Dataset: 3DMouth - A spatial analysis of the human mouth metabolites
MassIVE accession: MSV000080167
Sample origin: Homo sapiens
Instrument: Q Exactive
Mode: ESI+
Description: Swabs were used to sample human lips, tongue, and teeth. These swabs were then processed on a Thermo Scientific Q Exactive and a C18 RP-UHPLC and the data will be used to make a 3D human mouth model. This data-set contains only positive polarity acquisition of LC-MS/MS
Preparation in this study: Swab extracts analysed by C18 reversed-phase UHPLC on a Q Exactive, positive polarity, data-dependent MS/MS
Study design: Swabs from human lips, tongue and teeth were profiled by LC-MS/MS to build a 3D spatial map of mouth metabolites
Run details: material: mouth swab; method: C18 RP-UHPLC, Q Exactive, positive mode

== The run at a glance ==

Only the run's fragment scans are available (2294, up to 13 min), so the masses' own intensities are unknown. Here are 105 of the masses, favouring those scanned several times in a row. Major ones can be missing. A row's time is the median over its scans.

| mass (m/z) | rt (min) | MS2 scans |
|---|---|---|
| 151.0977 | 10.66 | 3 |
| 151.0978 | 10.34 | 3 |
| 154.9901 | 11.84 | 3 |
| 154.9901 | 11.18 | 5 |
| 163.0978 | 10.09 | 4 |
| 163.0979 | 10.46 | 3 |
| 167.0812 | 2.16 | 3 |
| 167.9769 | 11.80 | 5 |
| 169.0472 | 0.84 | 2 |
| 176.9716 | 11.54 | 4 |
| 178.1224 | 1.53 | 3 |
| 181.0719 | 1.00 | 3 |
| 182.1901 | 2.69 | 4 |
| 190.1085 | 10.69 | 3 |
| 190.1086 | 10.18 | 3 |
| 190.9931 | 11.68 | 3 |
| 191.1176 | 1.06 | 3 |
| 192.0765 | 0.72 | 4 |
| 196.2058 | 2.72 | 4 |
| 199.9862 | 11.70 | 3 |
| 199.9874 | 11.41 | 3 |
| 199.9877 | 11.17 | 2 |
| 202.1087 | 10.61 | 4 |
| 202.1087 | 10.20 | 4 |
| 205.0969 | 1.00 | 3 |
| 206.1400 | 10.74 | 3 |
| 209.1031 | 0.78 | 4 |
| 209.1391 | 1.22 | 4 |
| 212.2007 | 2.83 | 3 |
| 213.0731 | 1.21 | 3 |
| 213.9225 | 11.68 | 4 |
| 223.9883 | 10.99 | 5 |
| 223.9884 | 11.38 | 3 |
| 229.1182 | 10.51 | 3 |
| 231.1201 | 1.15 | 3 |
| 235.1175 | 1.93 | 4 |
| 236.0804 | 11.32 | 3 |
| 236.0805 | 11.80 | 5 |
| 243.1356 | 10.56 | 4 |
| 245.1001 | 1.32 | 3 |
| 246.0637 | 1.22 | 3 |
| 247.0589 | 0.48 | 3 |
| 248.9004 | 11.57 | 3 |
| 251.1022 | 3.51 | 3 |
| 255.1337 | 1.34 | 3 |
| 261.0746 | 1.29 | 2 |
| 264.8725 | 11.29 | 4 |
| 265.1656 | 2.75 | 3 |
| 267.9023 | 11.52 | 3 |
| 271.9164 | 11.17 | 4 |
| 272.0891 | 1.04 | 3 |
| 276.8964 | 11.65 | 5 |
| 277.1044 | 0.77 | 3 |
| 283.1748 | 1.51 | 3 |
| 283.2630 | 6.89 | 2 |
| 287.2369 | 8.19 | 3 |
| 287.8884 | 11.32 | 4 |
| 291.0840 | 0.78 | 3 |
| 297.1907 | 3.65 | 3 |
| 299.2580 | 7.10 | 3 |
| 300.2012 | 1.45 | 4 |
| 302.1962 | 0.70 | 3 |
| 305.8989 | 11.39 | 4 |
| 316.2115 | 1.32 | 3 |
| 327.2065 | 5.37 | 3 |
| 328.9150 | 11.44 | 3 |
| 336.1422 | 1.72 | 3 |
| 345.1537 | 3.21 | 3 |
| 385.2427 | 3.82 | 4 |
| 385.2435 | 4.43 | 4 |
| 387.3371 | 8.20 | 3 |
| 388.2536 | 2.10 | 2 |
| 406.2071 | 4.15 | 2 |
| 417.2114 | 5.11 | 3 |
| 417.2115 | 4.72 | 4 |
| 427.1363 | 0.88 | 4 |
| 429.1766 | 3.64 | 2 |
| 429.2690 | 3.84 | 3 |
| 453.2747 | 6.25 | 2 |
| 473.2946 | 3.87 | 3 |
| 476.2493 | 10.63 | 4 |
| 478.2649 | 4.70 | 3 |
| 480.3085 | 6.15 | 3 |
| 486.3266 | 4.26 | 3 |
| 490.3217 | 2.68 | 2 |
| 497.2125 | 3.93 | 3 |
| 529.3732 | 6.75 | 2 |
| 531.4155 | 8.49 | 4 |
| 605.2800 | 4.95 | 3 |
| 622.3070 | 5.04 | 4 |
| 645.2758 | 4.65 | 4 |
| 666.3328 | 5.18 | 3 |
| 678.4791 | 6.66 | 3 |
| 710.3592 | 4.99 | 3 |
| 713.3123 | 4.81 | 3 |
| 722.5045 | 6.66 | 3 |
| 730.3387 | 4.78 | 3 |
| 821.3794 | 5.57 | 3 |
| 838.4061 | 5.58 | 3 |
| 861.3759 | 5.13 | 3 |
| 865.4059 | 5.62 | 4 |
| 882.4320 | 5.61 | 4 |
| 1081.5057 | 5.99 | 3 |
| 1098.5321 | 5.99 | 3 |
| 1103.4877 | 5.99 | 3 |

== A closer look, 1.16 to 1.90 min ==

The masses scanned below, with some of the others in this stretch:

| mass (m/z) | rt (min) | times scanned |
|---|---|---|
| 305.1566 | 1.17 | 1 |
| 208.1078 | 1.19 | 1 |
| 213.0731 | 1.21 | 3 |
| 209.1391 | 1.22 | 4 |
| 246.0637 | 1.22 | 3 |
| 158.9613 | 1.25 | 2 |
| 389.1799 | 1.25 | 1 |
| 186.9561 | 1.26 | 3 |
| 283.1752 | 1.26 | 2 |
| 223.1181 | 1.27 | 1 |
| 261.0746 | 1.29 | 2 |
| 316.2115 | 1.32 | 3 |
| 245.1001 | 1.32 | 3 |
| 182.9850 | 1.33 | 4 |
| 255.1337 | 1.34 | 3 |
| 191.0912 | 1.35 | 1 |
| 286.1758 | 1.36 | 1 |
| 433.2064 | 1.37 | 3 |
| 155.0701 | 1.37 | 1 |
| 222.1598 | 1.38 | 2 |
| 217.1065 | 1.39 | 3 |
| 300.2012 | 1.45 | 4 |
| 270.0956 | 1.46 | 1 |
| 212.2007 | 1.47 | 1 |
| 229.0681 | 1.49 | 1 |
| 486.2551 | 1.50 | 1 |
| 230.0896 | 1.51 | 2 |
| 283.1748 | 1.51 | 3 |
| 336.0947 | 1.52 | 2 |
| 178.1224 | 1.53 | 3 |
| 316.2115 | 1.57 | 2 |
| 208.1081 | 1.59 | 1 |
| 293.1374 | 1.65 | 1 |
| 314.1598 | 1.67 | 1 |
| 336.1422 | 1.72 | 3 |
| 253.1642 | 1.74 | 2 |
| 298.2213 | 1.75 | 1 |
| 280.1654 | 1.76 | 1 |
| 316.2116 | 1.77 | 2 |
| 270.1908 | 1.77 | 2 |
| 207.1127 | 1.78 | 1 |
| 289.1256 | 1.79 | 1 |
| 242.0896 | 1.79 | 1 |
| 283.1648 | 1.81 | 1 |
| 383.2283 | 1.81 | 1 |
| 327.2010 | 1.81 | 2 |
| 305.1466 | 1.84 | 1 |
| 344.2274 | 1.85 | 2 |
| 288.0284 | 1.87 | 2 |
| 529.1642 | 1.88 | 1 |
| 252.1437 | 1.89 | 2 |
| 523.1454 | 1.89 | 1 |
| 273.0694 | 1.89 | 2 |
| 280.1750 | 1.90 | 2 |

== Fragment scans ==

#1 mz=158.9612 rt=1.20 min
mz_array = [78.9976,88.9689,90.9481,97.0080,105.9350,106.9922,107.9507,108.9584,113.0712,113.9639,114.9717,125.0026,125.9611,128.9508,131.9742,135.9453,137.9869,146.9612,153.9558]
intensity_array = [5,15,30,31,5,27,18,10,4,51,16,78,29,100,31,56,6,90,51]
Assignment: Likely inorganic or metal-containing ion. (p = 0.80)

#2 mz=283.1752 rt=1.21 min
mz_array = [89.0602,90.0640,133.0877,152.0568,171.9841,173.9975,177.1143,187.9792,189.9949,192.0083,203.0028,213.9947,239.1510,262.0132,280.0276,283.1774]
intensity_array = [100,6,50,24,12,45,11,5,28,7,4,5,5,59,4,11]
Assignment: The ion is C12H27O7+. A better scan would help confirm this. Some main peaks are unassigned, so the spectrum may be mixed.

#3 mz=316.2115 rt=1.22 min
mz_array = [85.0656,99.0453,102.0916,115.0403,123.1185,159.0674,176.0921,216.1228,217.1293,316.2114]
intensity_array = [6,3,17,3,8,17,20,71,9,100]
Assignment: Tentatively COC(=O)CCC(=O)OCCN1C(C)(C)CC(O)CC1(C)C (C16H29NO5, [M+H]+). (p = 0.64).
Assigned peaks:
  85.0656 = C5H9O+
  102.0916 = C5H12NO+
  159.0674 = C10H9NO+•
  176.0921 = C7H14NO4+ loss of C9H16O
  216.1228 = C10H18NO4+ loss of C6H12O
  316.2114 = precursor
Ranked candidates for C16H29NO5 [M+H]+:
  COC(=O)CCC(=O)OCCN1C(C)(C)CC(O)CC1(C)C: 64%
  C=C(CC(=O)OC)OOCCN1C(C)(C)CC(O)CC1(C)C: 6%
  COC(=O)CCC(=O)OCCN1C(C)(C)CCC(O)C1(C)C: 3%
  not listed: 27%

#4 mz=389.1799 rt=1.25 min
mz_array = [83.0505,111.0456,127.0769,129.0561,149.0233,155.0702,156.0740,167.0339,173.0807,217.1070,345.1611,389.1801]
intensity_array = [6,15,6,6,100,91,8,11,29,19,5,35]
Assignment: Tentatively 1,4,7,14,17-pentaoxacyclotricosane-8,13,18,23-tetrone, O=C1CCCCC(=O)OCCOC(=O)CCCCC(=O)OCCOCCO1 (C18H28O9, [M+H]+). (p = 0.65).
Assigned peaks:
  149.0233 = C8H5O3+
  167.0339 = C8H7O4+
  173.0807 = C8H13O4+
  217.1070 = C10H17O5+ loss of C8H12O4
  389.1801 = precursor
Ranked candidates for C18H28O9 [M+H]+:
  1,4,7,14,17-pentaoxacyclotricosane-8,13,18,23-tetrone, O=C1CCCCC(=O)OCCOC(=O)CCCCC(=O)OCCOCCO1: 65%
  not listed: 35%

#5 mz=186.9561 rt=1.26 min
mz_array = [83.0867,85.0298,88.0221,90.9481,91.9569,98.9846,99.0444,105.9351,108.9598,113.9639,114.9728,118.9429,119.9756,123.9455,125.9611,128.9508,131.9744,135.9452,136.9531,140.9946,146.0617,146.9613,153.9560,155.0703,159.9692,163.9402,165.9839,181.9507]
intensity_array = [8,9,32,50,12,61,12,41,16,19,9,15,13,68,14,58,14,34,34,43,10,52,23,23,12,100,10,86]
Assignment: Likely inorganic or metal-containing ion. (p = 0.80)

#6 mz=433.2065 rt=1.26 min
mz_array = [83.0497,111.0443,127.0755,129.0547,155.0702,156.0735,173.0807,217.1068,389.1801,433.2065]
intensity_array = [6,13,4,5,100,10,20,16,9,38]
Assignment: Tentatively 1,4,7,14,17,20-hexaoxacyclohexacosane-8,13,21,26-tetrone, O=C1CCCCC(=O)OCCOCCOC(=O)CCCCC(=O)OCCOCCO1 (C20H32O10, [M+H]+). (p = 0.67). Likely class: Carboxylic acids and derivatives.
Assigned peaks:
  83.0497 = C5H7O+
  111.0443 = C6H7O2+
  127.0755 = C7H11O2+
  129.0547 = C6H9O3+
  173.0807 = C8H13O4+
  217.1068 = C10H17O5+
  389.1801 = C18H29O9+ loss of C2H4O
  433.2065 = precursor
Ranked candidates for C20H32O10 [M+H]+:
  1,4,7,14,17,20-hexaoxacyclohexacosane-8,13,21,26-tetrone, O=C1CCCCC(=O)OCCOCCOC(=O)CCCCC(=O)OCCOCCO1: 67%
  not listed: 33%

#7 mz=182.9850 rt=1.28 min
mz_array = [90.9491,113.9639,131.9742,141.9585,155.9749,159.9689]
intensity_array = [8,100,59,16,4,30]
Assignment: Likely inorganic or metal-containing ion. (p = 0.80)

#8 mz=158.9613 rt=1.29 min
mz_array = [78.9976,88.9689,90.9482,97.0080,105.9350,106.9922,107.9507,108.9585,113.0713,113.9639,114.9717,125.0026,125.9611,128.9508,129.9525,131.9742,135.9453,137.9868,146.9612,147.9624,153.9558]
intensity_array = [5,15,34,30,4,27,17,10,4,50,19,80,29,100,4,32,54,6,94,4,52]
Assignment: Likely inorganic or metal-containing ion. (p = 0.80)

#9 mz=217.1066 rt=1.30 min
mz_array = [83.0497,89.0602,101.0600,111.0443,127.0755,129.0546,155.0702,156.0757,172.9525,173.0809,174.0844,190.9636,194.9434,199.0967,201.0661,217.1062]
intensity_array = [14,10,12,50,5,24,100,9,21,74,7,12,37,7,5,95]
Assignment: Tentatively Lactone G (AA-DEG), O=C1CCCCC(=O)OCCOCCO1 (C10H16O5, [M+H]+). (p = 0.62).
Assigned peaks:
  83.0497 = C5H7O+ loss of C5H10O4
  89.0602 = C4H9O2+ loss of C6H8O3
  101.0600 = C5H9O2+ loss of C5H8O3
  111.0443 = C6H7O2+ loss of C4H10O3
  127.0755 = C7H11O2+ loss of C3H6O3
  129.0546 = C6H9O3+ loss of C4H8O2
  173.0809 = C8H13O4+ loss of C2H4O
  199.0967 = C10H15O4+ loss of H2O
  217.1062 = precursor
Ranked candidates for C10H16O5 [M+H]+:
  Lactone G (AA-DEG), O=C1CCCCC(=O)OCCOCCO1: 62%
  not listed: 38%

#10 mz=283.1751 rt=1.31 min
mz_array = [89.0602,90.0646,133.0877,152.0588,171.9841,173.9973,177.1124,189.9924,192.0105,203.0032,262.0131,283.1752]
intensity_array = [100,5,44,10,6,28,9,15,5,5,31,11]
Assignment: Tentatively Hexaethylene glycol, OCCOCCOCCOCCOCCOCCO (C12H26O7, [M+H]+). Some main peaks are unassigned, so the spectrum may be mixed.

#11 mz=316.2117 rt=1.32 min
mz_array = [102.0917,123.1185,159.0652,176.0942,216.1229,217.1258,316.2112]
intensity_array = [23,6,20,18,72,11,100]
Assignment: Tentatively COC(=O)CCC(=O)OCCN1C(C)(C)CC(O)CC1(C)C (C16H29NO5, [M+H]+). (p = 0.64).
Assigned peaks:
  102.0917 = C5H12NO+
  159.0652 = C7H11O4+ loss of C9H19NO
  216.1229 = C10H18NO4+ loss of C6H12O
  316.2112 = precursor
Ranked candidates for C16H29NO5 [M+H]+:
  COC(=O)CCC(=O)OCCN1C(C)(C)CC(O)CC1(C)C: 64%
  C=C(CC(=O)OC)OOCCN1C(C)(C)CC(O)CC1(C)C: 6%
  COC(=O)CCC(=O)OCCN1C(C)(C)CCC(O)C1(C)C: 3%
  not listed: 27%

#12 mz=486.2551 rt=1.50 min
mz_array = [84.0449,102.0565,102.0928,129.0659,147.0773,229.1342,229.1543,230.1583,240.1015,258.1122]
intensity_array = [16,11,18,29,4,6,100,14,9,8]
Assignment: The ion is C21H36N5O8+. (p = 0.97).
Assigned peaks:
  84.0449 = C4H6NO+
  129.0659 = C5H9N2O2+
  147.0773 = C5H11N2O3+
  229.1342 = C14H17N2O+
  229.1543 = C11H21N2O3+
  240.1015 = C15H14NO2+
  258.1122 = C15H16NO3+

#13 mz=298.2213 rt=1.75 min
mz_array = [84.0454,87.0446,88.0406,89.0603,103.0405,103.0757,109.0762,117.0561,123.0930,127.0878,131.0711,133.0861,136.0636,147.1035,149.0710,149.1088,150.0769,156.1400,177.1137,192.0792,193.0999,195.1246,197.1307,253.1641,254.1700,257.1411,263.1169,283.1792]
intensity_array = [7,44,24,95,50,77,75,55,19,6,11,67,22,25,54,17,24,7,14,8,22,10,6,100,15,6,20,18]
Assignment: Tentative composition C13H32NO6+. A better scan would help confirm this.

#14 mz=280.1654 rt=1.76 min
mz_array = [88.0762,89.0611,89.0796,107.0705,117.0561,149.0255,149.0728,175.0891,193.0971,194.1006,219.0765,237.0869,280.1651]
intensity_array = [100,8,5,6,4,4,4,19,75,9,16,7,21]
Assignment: Tentative composition C14H22N3O3+. The call may need more than this one scan. (p = 0.63).
Assigned peaks:
  88.0762 = C4H10NO+ loss of C10H12N2O2
  107.0705 = C4H11O3+ loss of C10H11N3
  193.0971 = C10H13N2O2+ loss of C4H9NO
  280.1651 = precursor

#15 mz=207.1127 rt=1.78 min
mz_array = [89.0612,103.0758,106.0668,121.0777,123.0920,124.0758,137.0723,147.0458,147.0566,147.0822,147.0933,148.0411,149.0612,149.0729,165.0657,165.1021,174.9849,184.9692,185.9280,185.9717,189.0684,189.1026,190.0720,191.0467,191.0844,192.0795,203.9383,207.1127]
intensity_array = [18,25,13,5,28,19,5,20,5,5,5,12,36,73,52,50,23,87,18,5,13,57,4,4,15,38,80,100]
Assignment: The ion is C11H15N2O2+. A better scan would help confirm this. Some main peaks are unassigned, so the spectrum may be mixed.

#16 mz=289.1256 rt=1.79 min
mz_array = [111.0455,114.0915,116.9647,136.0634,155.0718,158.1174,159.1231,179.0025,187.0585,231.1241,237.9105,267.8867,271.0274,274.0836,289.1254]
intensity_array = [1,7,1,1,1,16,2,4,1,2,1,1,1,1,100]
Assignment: The ion is C11H22NaO7+. Another ion of the same compound would help confirm this.

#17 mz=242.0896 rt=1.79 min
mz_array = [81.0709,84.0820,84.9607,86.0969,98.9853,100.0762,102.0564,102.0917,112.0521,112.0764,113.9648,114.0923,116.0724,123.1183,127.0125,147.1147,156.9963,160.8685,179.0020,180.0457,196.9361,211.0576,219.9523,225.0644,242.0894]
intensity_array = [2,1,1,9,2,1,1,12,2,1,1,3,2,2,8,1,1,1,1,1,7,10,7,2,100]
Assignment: The ion is C11H13N3NaO2+. Another ion of the same compound would help confirm this.

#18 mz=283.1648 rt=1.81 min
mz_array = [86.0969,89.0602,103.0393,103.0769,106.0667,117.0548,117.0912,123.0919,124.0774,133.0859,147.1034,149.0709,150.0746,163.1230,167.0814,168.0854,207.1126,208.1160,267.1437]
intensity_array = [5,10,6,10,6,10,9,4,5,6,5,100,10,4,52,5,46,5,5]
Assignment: Tentative composition C14H23N2O4+. (p = 0.53).
Assigned peaks:
  86.0969 = C5H12N+ loss of C9H11NO4
  103.0393 = C4H7O3+ loss of C10H16N2O
  117.0548 = C5H9O3+ loss of C9H14N2O
  117.0912 = C6H13O2+ loss of C8H10N2O2
  123.0919 = C7H11N2+ loss of C7H12O4
  149.0709 = C8H9N2O+ loss of C6H14O3
  163.1230 = C10H15N2+ loss of C4H8O4
  167.0814 = C8H11N2O2+ loss of C6H12O2
  207.1126 = C11H15N2O2+ loss of C3H8O2

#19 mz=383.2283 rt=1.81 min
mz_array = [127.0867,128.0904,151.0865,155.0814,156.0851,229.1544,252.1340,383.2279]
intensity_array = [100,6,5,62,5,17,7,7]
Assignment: C18H31N4O5+; most likely C18H30N4O5 as [M+H]+. No structure assigned. (p = 0.99). Likely class: Polypeptides.
Assigned peaks:
  127.0867 = C6H11N2O+
  151.0865 = C8H11N2O+
  229.1544 = C11H21N2O3+ loss of C7H10N2O2
  252.1340 = C12H18N3O3+ loss of C6H13NO2
  383.2279 = precursor
Ranked candidates for C18H30N4O5 [M+H]+:
  CC(C)CC(NC(=O)C1CCCN1C(=O)C1CCCN1C(=O)CN)C(=O)O (in silico): 8%
  CCC(C)C(NC(=O)C1CCCN1C(=O)C1CCCN1C(=O)CN)C(=O)O (in silico): 8%
  not listed: 84%

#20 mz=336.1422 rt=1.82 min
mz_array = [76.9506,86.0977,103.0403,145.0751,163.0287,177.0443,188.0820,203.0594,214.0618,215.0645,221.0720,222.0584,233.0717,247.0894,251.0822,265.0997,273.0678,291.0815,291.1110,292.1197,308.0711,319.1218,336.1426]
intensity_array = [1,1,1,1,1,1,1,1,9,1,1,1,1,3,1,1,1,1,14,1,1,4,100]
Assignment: Tentative composition C16H19N5NaO2+. A better scan would help confirm this.

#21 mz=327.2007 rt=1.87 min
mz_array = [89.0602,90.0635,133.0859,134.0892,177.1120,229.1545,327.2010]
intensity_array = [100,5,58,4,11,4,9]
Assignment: Likely heptaethylene glycol, OCCOCCOCCOCCOCCOCCOCCO (C14H30O8, [M+H]+). (p = 0.72). Likely class: Organooxygen compounds.
Assigned peaks:
  89.0602 = C4H9O2+ (*CCOCCO)
  177.1120 = C8H17O4+ (*CCOCCOCCOCCO)
  327.2010 = precursor
Ranked candidates for C14H30O8 [M+H]+:
  heptaethylene glycol, OCCOCCOCCOCCOCCOCCOCCO: 72%
  not listed: 28%

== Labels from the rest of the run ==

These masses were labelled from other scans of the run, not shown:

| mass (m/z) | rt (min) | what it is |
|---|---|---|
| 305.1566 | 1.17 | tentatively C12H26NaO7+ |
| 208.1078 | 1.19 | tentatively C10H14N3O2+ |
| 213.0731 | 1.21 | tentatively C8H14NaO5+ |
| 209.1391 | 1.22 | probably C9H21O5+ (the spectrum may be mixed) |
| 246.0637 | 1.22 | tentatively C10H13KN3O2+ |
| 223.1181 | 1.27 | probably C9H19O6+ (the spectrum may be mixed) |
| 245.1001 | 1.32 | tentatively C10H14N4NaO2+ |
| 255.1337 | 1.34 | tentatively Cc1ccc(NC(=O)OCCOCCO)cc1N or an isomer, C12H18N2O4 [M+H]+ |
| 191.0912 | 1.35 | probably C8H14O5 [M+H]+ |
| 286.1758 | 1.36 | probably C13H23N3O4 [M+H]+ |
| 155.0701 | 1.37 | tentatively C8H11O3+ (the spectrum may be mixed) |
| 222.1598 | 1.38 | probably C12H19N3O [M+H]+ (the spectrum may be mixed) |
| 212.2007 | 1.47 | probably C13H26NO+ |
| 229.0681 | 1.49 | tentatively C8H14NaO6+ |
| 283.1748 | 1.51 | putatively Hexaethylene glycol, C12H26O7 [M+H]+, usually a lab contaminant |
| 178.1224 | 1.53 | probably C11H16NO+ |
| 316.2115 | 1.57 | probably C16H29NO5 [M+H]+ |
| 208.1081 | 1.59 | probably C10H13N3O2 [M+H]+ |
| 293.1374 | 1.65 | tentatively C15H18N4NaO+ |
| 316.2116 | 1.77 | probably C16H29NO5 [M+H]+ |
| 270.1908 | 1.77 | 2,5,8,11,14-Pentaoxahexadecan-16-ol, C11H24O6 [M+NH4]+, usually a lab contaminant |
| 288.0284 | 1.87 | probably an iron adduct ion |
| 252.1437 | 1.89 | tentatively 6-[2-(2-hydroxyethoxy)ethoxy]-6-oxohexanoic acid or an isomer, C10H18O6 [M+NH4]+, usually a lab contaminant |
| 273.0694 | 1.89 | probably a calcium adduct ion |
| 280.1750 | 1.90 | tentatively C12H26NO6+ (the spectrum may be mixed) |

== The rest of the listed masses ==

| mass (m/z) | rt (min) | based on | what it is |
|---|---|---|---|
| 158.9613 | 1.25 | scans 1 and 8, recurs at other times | probably an inorganic or metal-containing ion (perhaps background, or a peak's tail) |
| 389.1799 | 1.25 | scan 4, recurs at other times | tentatively 1,4,7,14,17-pentaoxacyclotricosane-8,13,18,23-tetrone, C18H28O9 [M+H]+, usually a lab contaminant (perhaps background, or a peak's tail) |
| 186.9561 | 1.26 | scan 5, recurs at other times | probably an inorganic or metal-containing ion (perhaps background, or a peak's tail) |
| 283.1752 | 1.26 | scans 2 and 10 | tentatively Hexaethylene glycol, C12H26O7 [M+H]+ (the spectrum may be mixed), usually a lab contaminant |
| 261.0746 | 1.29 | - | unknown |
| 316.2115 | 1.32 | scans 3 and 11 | tentatively COC(=O)CCC(=O)OCCN1C(C)(C)CC(O)CC1(C)C, C16H29NO5 [M+H]+, usually a lab contaminant |
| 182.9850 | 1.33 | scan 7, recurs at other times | probably an inorganic or metal-containing ion (perhaps background, or a peak's tail) |
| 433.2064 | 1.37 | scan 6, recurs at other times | tentatively 1,4,7,14,17,20-hexaoxacyclohexacosane-8,13,21,26-tetrone, C20H32O10 [M+H]+, usually a lab contaminant (perhaps background, or a peak's tail) |
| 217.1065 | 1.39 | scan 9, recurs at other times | tentatively Lactone G (AA-DEG), C10H16O5 [M+H]+, usually a lab contaminant (perhaps background, or a peak's tail) |
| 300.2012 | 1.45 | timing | probably [M+NH4]+ of the molecule that gives 283.1748 (putatively Hexaethylene glycol), usually a lab contaminant |
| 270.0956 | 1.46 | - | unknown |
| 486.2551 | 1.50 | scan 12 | C21H36N5O8+ |
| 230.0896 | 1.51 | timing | probably [M+Na]+ of the molecule that gives 208.1081 (C10H13N3O2) |
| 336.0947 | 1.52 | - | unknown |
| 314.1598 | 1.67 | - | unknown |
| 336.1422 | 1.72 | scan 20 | tentatively C16H19N5NaO2+ |
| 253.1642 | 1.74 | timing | probably [M+H]+ of the molecule that gives 270.1908 (2,5,8,11,14-Pentaoxahexadecan-16-ol), usually a lab contaminant |
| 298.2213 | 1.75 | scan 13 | tentatively C13H32NO6+ |
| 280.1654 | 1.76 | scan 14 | tentatively C14H22N3O3+ |
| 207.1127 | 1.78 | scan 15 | probably C11H15N2O2+ (the spectrum may be mixed) |
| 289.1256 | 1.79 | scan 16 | probably C11H22NaO7+ |
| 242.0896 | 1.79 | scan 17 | probably C11H13N3NaO2+ |
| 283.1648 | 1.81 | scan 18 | tentatively C14H23N2O4+ |
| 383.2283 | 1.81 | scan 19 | probably C18H30N4O5 [M+H]+ |
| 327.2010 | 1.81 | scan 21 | likely heptaethylene glycol, C14H30O8 [M+H]+, usually a lab contaminant |
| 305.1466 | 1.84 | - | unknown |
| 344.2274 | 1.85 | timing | probably [M+NH4]+ of the molecule that gives 327.2010 (likely heptaethylene glycol), usually a lab contaminant |
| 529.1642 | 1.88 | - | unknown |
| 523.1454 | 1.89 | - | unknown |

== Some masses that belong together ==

- At 1.51 min, 2 masses probably come from one molecule, putatively Hexaethylene glycol (C12H26O7), usually a lab contaminant: 283.1748 [M+H]+ and 300.2012 [M+NH4]+.
- At 1.59 min, 2 masses probably come from one molecule, C10H13N3O2: 208.1081 [M+H]+ and 230.0896 [M+Na]+.
- At 1.77 min, 2 masses probably come from one molecule, 2,5,8,11,14-Pentaoxahexadecan-16-ol (C11H24O6), usually a lab contaminant: 270.1908 [M+NH4]+ and 253.1642 [M+H]+.
- At 1.81 min, 2 masses probably come from one molecule, likely heptaethylene glycol (C14H30O8), usually a lab contaminant: 327.2010 [M+H]+ and 344.2274 [M+NH4]+.